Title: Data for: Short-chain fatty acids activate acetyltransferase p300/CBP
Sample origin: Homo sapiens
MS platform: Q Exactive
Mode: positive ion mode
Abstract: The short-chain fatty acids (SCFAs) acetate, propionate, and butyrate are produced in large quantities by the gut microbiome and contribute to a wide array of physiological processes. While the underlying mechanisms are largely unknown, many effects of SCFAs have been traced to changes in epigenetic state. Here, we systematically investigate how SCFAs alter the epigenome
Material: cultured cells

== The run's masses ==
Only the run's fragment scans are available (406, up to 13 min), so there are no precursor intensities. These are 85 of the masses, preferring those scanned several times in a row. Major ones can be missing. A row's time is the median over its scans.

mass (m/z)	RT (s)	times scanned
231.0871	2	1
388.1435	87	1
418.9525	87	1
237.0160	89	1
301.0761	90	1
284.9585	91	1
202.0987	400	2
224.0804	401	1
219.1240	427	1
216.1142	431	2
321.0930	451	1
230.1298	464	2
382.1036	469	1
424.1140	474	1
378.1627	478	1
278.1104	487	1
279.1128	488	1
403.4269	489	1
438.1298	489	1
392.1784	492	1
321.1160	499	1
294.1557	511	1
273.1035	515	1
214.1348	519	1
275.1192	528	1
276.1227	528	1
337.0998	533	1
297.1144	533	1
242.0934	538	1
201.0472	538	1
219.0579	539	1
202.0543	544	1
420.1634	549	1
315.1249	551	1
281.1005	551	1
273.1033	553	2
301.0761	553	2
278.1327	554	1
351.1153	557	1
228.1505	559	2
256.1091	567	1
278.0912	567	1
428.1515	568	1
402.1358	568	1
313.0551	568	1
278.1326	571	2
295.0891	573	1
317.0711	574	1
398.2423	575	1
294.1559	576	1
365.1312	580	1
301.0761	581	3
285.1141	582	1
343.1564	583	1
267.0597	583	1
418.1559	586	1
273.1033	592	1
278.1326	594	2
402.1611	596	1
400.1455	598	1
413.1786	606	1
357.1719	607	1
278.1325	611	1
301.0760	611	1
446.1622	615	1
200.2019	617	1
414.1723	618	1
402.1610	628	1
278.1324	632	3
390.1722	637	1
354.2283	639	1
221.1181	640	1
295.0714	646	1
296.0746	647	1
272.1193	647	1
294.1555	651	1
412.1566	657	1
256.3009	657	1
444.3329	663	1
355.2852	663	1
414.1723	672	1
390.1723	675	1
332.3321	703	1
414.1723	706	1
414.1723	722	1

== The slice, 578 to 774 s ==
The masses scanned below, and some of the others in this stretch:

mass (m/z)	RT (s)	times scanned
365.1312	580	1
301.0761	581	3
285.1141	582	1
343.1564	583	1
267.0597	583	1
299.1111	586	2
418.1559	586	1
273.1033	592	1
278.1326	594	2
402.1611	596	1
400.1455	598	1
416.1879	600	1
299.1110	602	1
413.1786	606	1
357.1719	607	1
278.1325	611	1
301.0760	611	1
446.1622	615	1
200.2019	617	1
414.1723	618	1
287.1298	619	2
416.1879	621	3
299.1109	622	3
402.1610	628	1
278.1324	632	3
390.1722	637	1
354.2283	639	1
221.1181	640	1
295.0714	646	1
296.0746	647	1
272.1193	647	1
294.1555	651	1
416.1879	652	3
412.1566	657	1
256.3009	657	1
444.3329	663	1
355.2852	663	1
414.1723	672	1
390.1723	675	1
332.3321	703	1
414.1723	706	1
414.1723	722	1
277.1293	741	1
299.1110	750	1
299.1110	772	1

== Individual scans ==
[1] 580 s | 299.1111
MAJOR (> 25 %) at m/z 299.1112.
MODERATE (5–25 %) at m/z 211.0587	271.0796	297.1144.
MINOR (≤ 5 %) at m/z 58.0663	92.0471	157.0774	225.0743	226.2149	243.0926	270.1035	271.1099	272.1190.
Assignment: C12H20O7, seen as [M+Na]+; assigned to Triethyl citrate, CCOC(=O)CC(O)(CC(=O)OCC)C(=O)OCC. Class: Carboxylic acids and derivatives.
Chance of each structure for C12H20O7 [M+Na]+: Triethyl citrate, CCOC(=O)CC(O)(CC(=O)OCC)C(=O)OCC 0.95 | not listed 0.05
Assigned peaks: 211.0587 = C8H12NaO5+ (C4H8O2 lost) | 225.0743 = C9H14NaO5+ (C3H6O2 lost) | 271.0796 = C10H16NaO7+ (C2H4 lost) | 299.1112 = C12H20NaO7+ (precursor)

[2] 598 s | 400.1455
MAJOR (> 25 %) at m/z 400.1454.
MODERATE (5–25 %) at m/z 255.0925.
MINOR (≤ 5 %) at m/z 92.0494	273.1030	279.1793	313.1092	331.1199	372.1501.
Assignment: Mass differences fit CO to 372.1501.

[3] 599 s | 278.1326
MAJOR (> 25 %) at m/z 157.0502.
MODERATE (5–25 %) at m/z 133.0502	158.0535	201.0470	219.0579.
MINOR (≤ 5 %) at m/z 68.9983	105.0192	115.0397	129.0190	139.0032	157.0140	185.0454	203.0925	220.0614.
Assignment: Likely Triethyl citrate, CCOC(=O)CC(O)(CC(=O)OCC)C(=O)OCC (C12H20O7, [M+H]+). What was isolated is the M+1 isotope of that ion.

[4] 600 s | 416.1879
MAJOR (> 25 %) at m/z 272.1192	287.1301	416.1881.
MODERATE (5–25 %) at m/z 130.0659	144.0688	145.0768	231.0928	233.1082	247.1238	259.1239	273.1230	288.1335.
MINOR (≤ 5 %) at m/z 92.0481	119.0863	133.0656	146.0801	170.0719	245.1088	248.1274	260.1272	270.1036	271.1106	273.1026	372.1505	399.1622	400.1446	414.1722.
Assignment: Fragments with one fitting formula: 145.0768 C9H9N2+, 130.0659 C9H8N+, 119.0863 C9H11+.

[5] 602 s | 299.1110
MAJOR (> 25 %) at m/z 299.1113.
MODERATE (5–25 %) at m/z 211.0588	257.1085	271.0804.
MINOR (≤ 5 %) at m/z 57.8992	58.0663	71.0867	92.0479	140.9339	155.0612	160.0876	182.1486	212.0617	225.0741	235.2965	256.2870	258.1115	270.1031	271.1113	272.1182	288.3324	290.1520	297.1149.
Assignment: Likely Triethyl citrate, CCOC(=O)CC(O)(CC(=O)OCC)C(=O)OCC (C12H20O7, [M+Na]+).
Chance of each structure for C12H20O7 [M+Na]+: Triethyl citrate, CCOC(=O)CC(O)(CC(=O)OCC)C(=O)OCC 0.76 | not listed 0.24
Assigned peaks: 71.0867 = C5H11+ | 211.0588 = C8H12NaO5+ (C4H8O2 lost) | 225.0741 = C9H14NaO5+ (C3H6O2 lost) | 271.0804 = C10H16NaO7+ (C2H4 lost) | 299.1113 = C12H20NaO7+ (precursor)

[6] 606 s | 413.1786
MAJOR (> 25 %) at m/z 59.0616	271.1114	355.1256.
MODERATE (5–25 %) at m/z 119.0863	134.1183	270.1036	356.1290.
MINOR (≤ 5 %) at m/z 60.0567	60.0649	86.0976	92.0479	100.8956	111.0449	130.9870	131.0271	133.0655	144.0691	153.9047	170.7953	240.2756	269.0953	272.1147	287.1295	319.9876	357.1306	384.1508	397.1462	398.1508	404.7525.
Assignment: Fragments with one fitting formula: 134.1183 C6H16NO2+, 119.0863 C9H11+.

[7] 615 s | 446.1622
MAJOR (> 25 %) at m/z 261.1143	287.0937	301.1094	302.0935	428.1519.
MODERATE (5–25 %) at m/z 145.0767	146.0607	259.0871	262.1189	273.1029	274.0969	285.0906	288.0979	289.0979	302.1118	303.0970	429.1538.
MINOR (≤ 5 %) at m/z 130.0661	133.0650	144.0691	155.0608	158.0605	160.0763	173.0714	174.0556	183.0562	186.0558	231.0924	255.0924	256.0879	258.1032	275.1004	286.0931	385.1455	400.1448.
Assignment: Tentative formulas, best first: C19H24N7O4S+, score 0.09. Mass differences fit H2O to 428.1519. Fragments with one fitting formula: 145.0767 C9H9N2+.

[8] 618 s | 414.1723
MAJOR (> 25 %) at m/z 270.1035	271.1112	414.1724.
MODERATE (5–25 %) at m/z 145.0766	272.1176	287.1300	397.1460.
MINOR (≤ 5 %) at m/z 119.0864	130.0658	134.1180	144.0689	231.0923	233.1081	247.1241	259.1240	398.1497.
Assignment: Tentative formulas, best first: C24H26ClN3Na+, score 0.26. Mass differences fit NH3 to 397.1460. Fragments with one fitting formula: 145.0766 C9H9N2+, 130.0658 C9H8N+.

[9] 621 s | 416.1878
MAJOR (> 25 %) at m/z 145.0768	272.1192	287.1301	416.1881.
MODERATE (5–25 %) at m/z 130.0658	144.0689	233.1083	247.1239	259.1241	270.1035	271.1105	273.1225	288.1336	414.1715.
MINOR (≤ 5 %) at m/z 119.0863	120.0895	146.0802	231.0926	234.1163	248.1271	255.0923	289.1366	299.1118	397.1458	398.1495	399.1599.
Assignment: Fragments with one fitting formula: 145.0768 C9H9N2+, 130.0658 C9H8N+, 119.0863 C9H11+.

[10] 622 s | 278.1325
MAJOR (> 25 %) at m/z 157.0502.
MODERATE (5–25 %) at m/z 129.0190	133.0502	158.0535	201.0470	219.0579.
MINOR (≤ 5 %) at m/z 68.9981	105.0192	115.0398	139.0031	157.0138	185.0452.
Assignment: Likely Triethyl citrate, CCOC(=O)CC(O)(CC(=O)OCC)C(=O)OCC (C12H20O7, [M+H]+). What was isolated is the M+1 isotope of that ion.

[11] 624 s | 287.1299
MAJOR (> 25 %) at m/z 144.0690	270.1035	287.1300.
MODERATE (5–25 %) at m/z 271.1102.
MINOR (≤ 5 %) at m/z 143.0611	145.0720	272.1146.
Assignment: Ion formula probably C18H15N4+.
Chance of each structure for C18H14N4 [M+H]+: Nc1ccc(-c2ccc(N)c3cccnc23)c2ncccc12 (in silico) 0.11 | not listed 0.89
Assigned peaks: 144.0690 = C9H8N2+• | 270.1035 = C18H12N3+ (NH3 lost) | 287.1300 = C18H15N4+ (precursor)

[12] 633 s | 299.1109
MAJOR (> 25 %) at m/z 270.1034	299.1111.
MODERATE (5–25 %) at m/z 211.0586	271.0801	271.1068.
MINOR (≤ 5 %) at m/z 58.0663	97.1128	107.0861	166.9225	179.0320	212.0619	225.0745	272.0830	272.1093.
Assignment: Composition C12H20NaO7+; not identified further.

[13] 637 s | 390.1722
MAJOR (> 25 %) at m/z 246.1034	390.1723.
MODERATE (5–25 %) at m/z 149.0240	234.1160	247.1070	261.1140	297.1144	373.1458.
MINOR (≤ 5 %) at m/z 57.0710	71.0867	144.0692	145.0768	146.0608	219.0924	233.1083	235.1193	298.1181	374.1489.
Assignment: Ion formula probably C25H20N5+.
Assigned peaks: 234.1160 = C16H14N2+• | 246.1034 = C16H12N3+ | 297.1144 = C19H13N4+ (C6H7N lost) | 390.1723 = C25H20N5+ (precursor)

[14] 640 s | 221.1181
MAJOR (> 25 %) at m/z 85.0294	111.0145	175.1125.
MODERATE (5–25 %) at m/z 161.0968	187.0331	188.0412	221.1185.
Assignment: Ion C13H17O3+, likely [M+H]+ of C13H16O3; structure open.

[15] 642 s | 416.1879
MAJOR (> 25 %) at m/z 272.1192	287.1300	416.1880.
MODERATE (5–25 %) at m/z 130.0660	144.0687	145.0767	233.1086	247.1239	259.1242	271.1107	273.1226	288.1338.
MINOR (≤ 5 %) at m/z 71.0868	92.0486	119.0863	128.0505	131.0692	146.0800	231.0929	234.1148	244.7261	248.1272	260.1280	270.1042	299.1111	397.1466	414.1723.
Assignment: Fragments with one fitting formula: 145.0767 C9H9N2+, 130.0660 C9H8N+.

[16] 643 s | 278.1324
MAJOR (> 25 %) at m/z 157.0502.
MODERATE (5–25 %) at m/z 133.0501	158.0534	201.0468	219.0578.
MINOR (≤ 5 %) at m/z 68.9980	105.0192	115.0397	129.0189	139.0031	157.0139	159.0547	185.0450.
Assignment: Likely Triethyl citrate, CCOC(=O)CC(O)(CC(=O)OCC)C(=O)OCC (C12H20O7, [M+H]+). What was isolated is the M+1 isotope of that ion.

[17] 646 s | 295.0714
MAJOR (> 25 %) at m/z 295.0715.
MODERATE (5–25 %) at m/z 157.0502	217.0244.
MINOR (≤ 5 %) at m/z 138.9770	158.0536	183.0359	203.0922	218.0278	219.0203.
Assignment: Likely Triphenylphosphine sulfide, S=P(c1ccccc1)(c1ccccc1)c1ccccc1 (C18H15PS, [M+H]+).
Chance of each structure for C18H15PS [M+H]+: Triphenylphosphine sulfide, S=P(c1ccccc1)(c1ccccc1)c1ccccc1 0.86 | not listed 0.14
Assigned peaks: 138.9770 = C6H4PS+ | 217.0244 = C12H10PS+ from *P(=S)(c1ccccc1)c1ccccc1 | 295.0715 = C18H16PS+ (precursor)

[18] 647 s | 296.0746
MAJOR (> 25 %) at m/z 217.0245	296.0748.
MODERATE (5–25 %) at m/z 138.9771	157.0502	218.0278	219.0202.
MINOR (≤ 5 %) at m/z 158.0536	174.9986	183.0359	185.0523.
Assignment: Likely Triphenylphosphine sulfide, S=P(c1ccccc1)(c1ccccc1)c1ccccc1 (C18H15PS, [M+H]+). What was isolated is the M+1 isotope of that ion.

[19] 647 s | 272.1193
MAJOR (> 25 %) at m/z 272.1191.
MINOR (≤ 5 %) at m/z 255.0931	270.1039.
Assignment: Ion C18H14N3+, likely [M+H]+ of C18H13N3; structure open.

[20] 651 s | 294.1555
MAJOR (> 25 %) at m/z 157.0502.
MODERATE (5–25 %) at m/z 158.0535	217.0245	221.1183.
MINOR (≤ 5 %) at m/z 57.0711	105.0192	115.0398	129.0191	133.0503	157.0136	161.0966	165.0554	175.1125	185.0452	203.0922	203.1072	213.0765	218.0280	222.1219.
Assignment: Likely Triethyl citrate, CCOC(=O)CC(O)(CC(=O)OCC)C(=O)OCC (C12H20O7, [M+NH4]+). Class: Carboxylic acids and derivatives.
Chance of each structure for C12H20O7 [M+NH4]+: Triethyl citrate, CCOC(=O)CC(O)(CC(=O)OCC)C(=O)OCC 0.89 | not listed 0.11
Assigned peaks: 203.0922 = C9H15O5+ (C3H9NO2 lost)

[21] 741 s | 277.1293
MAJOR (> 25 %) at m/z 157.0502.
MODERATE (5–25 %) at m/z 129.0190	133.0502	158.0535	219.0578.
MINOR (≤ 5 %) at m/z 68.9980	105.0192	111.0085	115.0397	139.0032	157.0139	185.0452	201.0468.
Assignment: Level 2: Triethyl citrate | C12H20O7 | [M+H]+ | CCOC(=O)CC(O)(CC(=O)OCC)C(=O)OCC.
Assigned peaks: 68.9980 = C3HO2+ | 105.0192 = C3H5O4+ | 115.0397 = C5H7O3+

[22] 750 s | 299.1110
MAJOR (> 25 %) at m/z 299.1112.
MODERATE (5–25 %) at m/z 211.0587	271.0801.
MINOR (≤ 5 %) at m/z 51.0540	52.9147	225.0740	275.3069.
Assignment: C12H20O7, seen as [M+Na]+; assigned to Triethyl citrate, CCOC(=O)CC(O)(CC(=O)OCC)C(=O)OCC.
Chance of each structure for C12H20O7 [M+Na]+: Triethyl citrate, CCOC(=O)CC(O)(CC(=O)OCC)C(=O)OCC 0.93 | not listed 0.07
Assigned peaks: 211.0587 = C8H12NaO5+ (C4H8O2 lost) | 225.0740 = C9H14NaO5+ (C3H6O2 lost) | 271.0801 = C10H16NaO7+ (C2H4 lost) | 299.1112 = C12H20NaO7+ (precursor)

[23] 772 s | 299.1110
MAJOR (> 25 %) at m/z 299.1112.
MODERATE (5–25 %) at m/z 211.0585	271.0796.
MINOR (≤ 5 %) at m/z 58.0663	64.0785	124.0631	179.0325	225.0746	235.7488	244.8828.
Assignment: C12H20O7, seen as [M+Na]+; assigned to Triethyl citrate, CCOC(=O)CC(O)(CC(=O)OCC)C(=O)OCC.
Chance of each structure for C12H20O7 [M+Na]+: Triethyl citrate, CCOC(=O)CC(O)(CC(=O)OCC)C(=O)OCC 0.91 | not listed 0.09
Assigned peaks: 179.0325 = C7H8NaO4+ | 211.0585 = C8H12NaO5+ (C4H8O2 lost) | 225.0746 = C9H14NaO5+ (C3H6O2 lost) | 271.0796 = C10H16NaO7+ (C2H4 lost) | 299.1112 = C12H20NaO7+ (precursor)

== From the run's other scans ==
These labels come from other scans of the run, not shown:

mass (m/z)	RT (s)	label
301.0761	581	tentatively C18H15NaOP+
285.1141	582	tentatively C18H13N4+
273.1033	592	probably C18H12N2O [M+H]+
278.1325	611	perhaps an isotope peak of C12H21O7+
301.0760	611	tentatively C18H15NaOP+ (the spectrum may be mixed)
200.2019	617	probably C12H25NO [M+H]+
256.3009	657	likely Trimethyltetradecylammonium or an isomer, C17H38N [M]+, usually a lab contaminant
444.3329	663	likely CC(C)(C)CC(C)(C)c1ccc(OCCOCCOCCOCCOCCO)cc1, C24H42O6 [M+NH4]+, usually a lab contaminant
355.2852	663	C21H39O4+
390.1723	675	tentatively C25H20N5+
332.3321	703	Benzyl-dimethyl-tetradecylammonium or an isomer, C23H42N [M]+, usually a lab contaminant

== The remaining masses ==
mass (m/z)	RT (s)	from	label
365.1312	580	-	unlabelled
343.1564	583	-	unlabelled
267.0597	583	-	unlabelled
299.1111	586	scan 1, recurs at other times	Triethyl citrate, C12H20O7 [M+Na]+, usually a lab contaminant (perhaps background, or a peak's tail)
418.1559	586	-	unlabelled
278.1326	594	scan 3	perhaps an isotope peak of C12H21O7+
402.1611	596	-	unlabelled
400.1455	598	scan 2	unlabelled
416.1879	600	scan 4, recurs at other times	unlabelled (perhaps background, or a peak's tail)
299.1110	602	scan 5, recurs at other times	likely Triethyl citrate, C12H20O7 [M+Na]+, usually a lab contaminant (perhaps background, or a peak's tail)
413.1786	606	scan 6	unlabelled
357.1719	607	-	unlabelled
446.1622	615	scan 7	unlabelled
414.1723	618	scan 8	unlabelled
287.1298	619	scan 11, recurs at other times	tentatively C18H15N4+ (perhaps background, or a peak's tail)
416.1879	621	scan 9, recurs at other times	unlabelled (perhaps background, or a peak's tail)
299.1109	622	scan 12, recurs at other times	probably C12H20NaO7+ (perhaps background, or a peak's tail)
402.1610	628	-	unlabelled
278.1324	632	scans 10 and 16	perhaps an isotope peak of C12H21O7+
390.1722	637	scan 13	tentatively C25H20N5+
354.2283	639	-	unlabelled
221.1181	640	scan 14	probably C13H16O3 [M+H]+
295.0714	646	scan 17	likely Triphenylphosphine sulfide, C18H15PS [M+H]+, usually a lab contaminant
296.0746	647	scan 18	perhaps an isotope peak of C18H16PS+
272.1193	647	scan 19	probably C18H13N3 [M+H]+
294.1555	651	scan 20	likely Triethyl citrate, C12H20O7 [M+NH4]+, usually a lab contaminant
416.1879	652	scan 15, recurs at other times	unlabelled (perhaps background, or a peak's tail)
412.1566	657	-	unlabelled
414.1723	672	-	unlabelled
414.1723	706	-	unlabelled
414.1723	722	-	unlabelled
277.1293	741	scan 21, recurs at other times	putatively Triethyl citrate, C12H20O7 [M+H]+, usually a lab contaminant (perhaps background, or a peak's tail)
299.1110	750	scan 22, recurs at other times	Triethyl citrate, C12H20O7 [M+Na]+, usually a lab contaminant (perhaps background, or a peak's tail)
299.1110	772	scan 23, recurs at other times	Triethyl citrate, C12H20O7 [M+Na]+, usually a lab contaminant (perhaps background, or a peak's tail)